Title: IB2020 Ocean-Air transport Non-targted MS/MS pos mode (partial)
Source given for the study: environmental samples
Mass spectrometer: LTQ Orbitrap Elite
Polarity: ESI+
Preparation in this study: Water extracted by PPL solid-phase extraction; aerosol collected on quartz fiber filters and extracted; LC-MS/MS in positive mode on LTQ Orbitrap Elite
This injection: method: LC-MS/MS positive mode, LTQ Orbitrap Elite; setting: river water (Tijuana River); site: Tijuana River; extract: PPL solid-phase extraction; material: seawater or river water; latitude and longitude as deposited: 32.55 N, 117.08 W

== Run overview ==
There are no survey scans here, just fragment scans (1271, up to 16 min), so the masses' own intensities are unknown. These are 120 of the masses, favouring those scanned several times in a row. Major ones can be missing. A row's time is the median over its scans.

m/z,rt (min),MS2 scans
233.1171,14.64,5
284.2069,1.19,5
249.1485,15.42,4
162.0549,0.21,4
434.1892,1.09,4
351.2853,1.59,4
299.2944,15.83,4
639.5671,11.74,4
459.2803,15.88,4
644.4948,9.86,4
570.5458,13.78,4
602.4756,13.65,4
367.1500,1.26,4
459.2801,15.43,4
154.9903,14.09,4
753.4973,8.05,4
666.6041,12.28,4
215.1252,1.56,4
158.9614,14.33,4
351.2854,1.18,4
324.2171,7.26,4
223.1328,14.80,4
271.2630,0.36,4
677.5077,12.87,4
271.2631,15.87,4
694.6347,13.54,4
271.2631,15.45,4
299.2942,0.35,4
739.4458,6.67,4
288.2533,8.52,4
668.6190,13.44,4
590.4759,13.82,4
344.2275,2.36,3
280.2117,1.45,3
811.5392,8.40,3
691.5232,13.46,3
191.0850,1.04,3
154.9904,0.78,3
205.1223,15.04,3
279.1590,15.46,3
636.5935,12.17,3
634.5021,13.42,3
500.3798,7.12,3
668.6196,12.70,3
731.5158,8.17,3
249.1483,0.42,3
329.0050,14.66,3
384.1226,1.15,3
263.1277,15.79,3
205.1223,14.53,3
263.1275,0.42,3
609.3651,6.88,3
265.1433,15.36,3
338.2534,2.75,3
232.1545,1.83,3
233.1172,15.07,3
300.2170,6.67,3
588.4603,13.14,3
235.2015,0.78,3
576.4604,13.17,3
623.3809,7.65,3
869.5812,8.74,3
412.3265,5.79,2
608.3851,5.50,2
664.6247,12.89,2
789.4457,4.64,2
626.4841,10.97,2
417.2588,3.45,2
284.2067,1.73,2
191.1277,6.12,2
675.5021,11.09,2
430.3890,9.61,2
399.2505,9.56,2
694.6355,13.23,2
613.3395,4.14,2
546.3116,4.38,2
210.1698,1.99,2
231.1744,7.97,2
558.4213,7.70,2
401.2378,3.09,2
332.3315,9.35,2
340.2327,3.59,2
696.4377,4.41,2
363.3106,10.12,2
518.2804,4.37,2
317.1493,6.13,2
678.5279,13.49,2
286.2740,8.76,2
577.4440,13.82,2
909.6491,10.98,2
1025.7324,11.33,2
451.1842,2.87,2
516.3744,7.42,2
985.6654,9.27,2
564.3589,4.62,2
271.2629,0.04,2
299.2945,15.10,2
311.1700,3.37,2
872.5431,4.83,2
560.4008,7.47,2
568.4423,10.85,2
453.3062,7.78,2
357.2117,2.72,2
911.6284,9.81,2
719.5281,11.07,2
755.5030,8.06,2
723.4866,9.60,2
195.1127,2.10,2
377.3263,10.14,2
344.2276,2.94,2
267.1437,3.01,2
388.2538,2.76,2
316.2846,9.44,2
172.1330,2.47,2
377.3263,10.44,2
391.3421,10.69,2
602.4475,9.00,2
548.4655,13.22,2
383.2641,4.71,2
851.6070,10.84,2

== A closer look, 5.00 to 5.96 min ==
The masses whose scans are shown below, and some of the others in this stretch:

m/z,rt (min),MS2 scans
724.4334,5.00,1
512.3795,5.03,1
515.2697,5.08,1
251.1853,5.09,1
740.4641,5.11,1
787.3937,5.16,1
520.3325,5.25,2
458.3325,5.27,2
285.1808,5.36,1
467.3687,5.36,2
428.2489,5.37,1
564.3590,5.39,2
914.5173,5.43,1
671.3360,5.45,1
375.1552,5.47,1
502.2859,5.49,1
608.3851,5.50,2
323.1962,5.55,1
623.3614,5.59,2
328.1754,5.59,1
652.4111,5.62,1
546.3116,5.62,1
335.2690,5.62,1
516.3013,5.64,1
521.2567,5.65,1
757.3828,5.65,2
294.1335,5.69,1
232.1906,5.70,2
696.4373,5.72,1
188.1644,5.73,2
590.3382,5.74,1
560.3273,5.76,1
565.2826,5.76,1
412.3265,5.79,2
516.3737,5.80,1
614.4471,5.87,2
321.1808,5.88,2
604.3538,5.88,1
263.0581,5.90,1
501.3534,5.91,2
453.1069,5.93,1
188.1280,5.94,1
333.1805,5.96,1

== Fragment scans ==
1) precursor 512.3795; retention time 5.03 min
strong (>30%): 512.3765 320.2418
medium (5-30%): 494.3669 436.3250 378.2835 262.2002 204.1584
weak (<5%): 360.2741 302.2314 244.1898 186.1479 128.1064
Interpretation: Tentative composition C25H54NO9+.

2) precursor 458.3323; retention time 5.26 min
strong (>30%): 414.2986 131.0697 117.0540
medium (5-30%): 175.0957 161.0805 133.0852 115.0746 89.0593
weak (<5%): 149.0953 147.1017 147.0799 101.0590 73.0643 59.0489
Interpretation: The ion is C21H48NO9+. This ion alone may not settle the call.

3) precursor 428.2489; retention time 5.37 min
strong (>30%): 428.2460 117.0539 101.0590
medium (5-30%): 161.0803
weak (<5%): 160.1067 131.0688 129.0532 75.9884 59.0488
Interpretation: C18H38NO10+; most likely C18H34O10 as [M+NH4]+. No structure assigned.
Possible structures for C18H34O10 [M+NH4]+ (probability):
- COC(=O)COCCOCCOCCOCCOCCOCCOCC(C)=O (in silico) 7%
- CCOC(=O)CCOCCOCCOCCOCCOCCOCC(=O)OC 6%
- none of these 87%

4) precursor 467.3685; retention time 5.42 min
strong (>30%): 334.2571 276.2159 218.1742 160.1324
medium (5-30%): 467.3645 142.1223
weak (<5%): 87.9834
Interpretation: Assigned product ions: 276.2159 C14H30NO4+, 218.1742 C11H24NO3+. Tentative composition C23H51N2O7+.

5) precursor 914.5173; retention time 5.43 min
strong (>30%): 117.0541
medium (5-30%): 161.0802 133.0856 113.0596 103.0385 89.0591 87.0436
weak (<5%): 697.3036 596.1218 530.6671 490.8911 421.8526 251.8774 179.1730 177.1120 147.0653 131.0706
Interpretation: Low-mass fragments fit 133.0856 C6H13O3+, 117.0541 C5H9O3+, 103.0385 C4H7O3+, 89.0591 C4H9O2+, 87.0436 C4H7O2+. Possible markers: 133.0856 (polyethylene glycol unit), 89.0591 (polyethylene glycol unit).

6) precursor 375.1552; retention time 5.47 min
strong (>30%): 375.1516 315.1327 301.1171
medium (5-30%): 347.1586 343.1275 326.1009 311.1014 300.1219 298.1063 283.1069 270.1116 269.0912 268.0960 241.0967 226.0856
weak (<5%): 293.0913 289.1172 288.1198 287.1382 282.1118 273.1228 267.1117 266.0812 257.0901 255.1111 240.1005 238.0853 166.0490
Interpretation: C19H23N2O6+; most likely C19H22N2O6 as [M+H]+. No structure assigned.

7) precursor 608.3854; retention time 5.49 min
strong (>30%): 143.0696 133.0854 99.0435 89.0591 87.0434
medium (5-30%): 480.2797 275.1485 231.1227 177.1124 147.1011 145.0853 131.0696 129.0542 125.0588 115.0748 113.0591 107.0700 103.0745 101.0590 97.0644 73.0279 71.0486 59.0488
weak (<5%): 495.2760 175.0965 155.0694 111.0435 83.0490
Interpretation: [M+NH4]+ of C26H54O14; a weak lead is HO-PEG13-OH, OCCOCCOCCOCCOCCOCCOCCOCCOCCOCCOCCOCCOCCO or something close to it.
Possible structures for C26H54O14 [M+NH4]+ (probability):
- HO-PEG13-OH, OCCOCCOCCOCCOCCOCCOCCOCCOCCOCCOCCOCCOCCO 17%
- none of these 83%

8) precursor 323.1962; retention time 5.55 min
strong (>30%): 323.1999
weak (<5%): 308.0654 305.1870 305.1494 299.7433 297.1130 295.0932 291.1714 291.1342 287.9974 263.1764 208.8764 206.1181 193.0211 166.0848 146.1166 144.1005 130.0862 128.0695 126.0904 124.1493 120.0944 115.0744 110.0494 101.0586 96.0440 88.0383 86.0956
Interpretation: Low-mass fragments fit 128.0695 C6H10NO2+, 126.0904 C7H12NO+, 115.0744 C6H11O2+, 96.0440 C5H6NO+, 86.0956 C5H12N+. Possible markers: 86.0956 (leucine or isoleucine immonium).

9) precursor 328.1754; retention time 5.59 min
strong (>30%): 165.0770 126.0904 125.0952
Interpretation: Losses from the precursor: C8H13NO5 to 125.0952. Assigned product ions: 126.0904 C7H12NO+, 125.0952 C8H13O+. C16H26NO6+; most likely C16H25NO6 as [M+H]+. No structure assigned.

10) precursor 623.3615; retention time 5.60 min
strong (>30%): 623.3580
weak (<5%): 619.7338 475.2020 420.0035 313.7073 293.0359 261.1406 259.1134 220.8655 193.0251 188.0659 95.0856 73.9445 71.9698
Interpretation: Tentative composition C28H56NaO13+. This ion alone may not settle the call.

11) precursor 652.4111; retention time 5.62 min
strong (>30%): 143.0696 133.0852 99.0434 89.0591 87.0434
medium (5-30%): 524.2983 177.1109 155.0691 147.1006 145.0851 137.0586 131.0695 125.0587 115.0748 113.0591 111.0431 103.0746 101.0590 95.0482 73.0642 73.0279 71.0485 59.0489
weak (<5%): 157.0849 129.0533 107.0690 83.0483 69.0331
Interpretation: Peaks explained: 143.0696 C7H11O3+, 133.0852 C6H13O3+, 99.0434 C5H7O2+, 89.0591 C4H9O2+, 87.0434 C4H7O2+, 73.0279 C3H5O2+. [M+NH4]+ of C28H58O15; a weak lead is HO-PEG14-OH, OCCOCCOCCOCCOCCOCCOCCOCCOCCOCCOCCOCCOCCOCCO or something close to it.

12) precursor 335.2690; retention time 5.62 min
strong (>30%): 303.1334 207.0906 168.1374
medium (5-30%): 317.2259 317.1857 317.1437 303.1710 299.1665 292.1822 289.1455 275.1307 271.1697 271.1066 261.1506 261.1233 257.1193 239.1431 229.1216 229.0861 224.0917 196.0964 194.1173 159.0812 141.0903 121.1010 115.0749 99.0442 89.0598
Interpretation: The ion is C20H35N2O2+. This scan alone may not settle the call.

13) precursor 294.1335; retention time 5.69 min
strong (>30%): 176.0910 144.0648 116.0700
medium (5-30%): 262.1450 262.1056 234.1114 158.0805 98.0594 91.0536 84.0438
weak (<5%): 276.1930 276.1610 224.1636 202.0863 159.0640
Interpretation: Losses from the precursor: C2H4O2 to 234.1114, C8H13NO5 to 91.0536. Peaks explained: 176.0910 C7H14NO4+, 144.0648 C6H10NO3+, 116.0700 C5H10NO2+. Tentatively dimethyl 2-[(2-phenylacetyl)amino]pentanedioate, COC(=O)CCC(NC(=O)Cc1ccccc1)C(=O)OC (C15H19NO5, [M+H]+). Likely class: Carboxylic acids and derivatives.
Possible structures for C15H19NO5 [M+H]+ (probability):
- dimethyl 2-[(2-phenylacetyl)amino]pentanedioate, COC(=O)CCC(NC(=O)Cc1ccccc1)C(=O)OC 57%
- 2-(3-phenylpropanoylamino)hexanedioic acid, O=C(O)CCCC(NC(=O)CCc1ccccc1)C(=O)O 9%
- none of these 34%

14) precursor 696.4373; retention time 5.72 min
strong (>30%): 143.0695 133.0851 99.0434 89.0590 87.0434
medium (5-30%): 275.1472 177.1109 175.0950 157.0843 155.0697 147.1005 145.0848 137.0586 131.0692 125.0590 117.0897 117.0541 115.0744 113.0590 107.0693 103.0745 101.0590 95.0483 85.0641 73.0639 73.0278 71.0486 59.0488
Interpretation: [M+NH4]+ of C30H62O16; a weak lead is HO-PEG15-OH, OCCOCCOCCOCCOCCOCCOCCOCCOCCOCCOCCOCCOCCOCCOCCO or something close to it. This spectrum alone may not be enough to confirm it.
Possible structures for C30H62O16 [M+NH4]+ (probability):
- HO-PEG15-OH, OCCOCCOCCOCCOCCOCCOCCOCCOCCOCCOCCOCCOCCOCCOCCO 27%
- none of these 73%

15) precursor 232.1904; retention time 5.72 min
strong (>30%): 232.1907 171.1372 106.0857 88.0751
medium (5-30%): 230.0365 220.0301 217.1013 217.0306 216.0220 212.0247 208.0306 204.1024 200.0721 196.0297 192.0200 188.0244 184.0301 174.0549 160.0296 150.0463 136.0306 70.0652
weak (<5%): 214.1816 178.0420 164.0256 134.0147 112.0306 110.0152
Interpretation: C12H26NO3+; most likely C12H25NO3 as [M+H]+. No structure assigned. This scan alone may not settle the call.
Possible structures for C12H25NO3 [M+H]+ (probability):
- N,N-bis(2-hydroxyethyl)octanamide, CCCCCCCC(=O)N(CCO)CCO 35%
- none of these 65%

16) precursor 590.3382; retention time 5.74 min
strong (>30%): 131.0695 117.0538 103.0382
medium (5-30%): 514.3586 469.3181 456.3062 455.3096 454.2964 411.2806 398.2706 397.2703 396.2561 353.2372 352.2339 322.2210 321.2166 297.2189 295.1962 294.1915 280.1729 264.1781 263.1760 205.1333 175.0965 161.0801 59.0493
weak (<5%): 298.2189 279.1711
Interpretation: Tentative composition C25H52NO14+.

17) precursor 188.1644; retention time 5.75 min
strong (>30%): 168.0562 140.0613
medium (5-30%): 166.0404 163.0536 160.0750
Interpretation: The ion is C10H22NO2+. This scan alone may not settle the call.

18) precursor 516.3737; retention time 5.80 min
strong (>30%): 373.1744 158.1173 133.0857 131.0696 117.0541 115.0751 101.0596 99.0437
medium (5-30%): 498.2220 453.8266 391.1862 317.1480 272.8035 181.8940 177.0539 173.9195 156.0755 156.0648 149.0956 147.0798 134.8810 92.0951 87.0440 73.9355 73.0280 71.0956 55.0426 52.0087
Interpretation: The ion is C24H54NO10+. This scan alone may not settle the call.

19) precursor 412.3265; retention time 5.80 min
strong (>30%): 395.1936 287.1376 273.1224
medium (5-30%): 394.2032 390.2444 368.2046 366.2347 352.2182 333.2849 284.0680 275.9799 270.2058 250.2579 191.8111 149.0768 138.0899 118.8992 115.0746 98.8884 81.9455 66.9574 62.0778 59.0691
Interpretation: Tentative composition C20H46NO7+. This scan alone may not settle the call.

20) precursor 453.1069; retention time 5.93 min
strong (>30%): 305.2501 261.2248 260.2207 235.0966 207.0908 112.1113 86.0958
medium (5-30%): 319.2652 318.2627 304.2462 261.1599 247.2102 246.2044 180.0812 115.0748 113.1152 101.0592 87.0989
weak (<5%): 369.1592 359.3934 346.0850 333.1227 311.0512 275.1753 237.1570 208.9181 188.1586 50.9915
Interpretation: Low-mass fragments fit 115.0748 C6H11O2+, 112.1113 C7H14N+, 101.0592 C5H9O2+, 86.0958 C5H12N+. Possible markers: 86.0958 (leucine or isoleucine immonium).

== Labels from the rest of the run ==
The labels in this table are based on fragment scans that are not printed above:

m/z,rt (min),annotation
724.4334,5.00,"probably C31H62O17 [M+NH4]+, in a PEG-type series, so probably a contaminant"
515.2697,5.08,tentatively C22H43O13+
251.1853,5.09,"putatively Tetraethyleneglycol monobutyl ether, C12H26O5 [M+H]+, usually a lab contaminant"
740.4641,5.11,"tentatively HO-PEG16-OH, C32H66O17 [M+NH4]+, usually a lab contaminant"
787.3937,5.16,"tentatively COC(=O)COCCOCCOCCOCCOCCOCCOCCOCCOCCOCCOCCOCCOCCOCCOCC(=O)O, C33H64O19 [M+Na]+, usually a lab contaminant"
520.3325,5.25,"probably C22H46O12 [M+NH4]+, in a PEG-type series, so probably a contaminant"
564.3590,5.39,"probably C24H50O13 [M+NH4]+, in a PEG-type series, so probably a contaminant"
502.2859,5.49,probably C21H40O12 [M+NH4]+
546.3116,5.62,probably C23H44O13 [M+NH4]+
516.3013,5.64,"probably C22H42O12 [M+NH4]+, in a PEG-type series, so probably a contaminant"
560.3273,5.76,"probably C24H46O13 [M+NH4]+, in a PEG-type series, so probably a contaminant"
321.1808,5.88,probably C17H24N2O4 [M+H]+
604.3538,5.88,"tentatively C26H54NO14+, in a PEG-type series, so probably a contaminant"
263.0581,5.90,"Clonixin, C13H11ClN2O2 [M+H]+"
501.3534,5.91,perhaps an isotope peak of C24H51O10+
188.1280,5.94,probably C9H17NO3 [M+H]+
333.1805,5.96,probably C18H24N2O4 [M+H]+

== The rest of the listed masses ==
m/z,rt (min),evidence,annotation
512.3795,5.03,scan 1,tentatively C25H54NO9+
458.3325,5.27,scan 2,probably C21H48NO9+
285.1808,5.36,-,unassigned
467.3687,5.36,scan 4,tentatively C23H51N2O7+
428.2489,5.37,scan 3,probably C18H34O10 [M+NH4]+
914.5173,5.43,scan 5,unassigned
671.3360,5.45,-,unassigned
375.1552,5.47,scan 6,probably C19H22N2O6 [M+H]+
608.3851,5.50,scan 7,"tentatively HO-PEG13-OH or an isomer, C26H54O14 [M+NH4]+, usually a lab contaminant"
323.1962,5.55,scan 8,unassigned
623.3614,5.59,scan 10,tentatively C28H56NaO13+
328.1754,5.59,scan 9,probably C16H25NO6 [M+H]+
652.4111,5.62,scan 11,"tentatively HO-PEG14-OH or an isomer, C28H58O15 [M+NH4]+, usually a lab contaminant"
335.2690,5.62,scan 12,probably C20H35N2O2+
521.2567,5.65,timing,"probably [M+Na]+ of the molecule that gives 516.3013 (C22H42O12), in a PEG-type series, so probably a contaminant"
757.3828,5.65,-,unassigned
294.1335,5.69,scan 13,"tentatively dimethyl 2-[(2-phenylacetyl)amino]pentanedioate, C15H19NO5 [M+H]+"
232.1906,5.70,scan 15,probably C12H25NO3 [M+H]+
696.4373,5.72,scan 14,"tentatively HO-PEG15-OH or an isomer, C30H62O16 [M+NH4]+, usually a lab contaminant"
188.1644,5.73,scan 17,probably C10H22NO2+
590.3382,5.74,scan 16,tentatively C25H52NO14+
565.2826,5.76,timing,"probably [M+Na]+ of the molecule that gives 560.3273 (C24H46O13), in a PEG-type series, so probably a contaminant"
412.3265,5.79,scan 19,tentatively C20H46NO7+
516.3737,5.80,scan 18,probably C24H54NO10+
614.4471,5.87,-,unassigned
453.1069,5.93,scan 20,unassigned

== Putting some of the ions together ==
- At 5.64 min, 2 masses probably come from one molecule, C22H42O12, in a PEG-type series, so probably a contaminant: 516.3013 [M+NH4]+ and 521.2567 [M+Na]+.
- At 5.76 min, 2 masses probably come from one molecule, C24H46O13, in a PEG-type series, so probably a contaminant: 560.3273 [M+NH4]+ and 565.2826 [M+Na]+.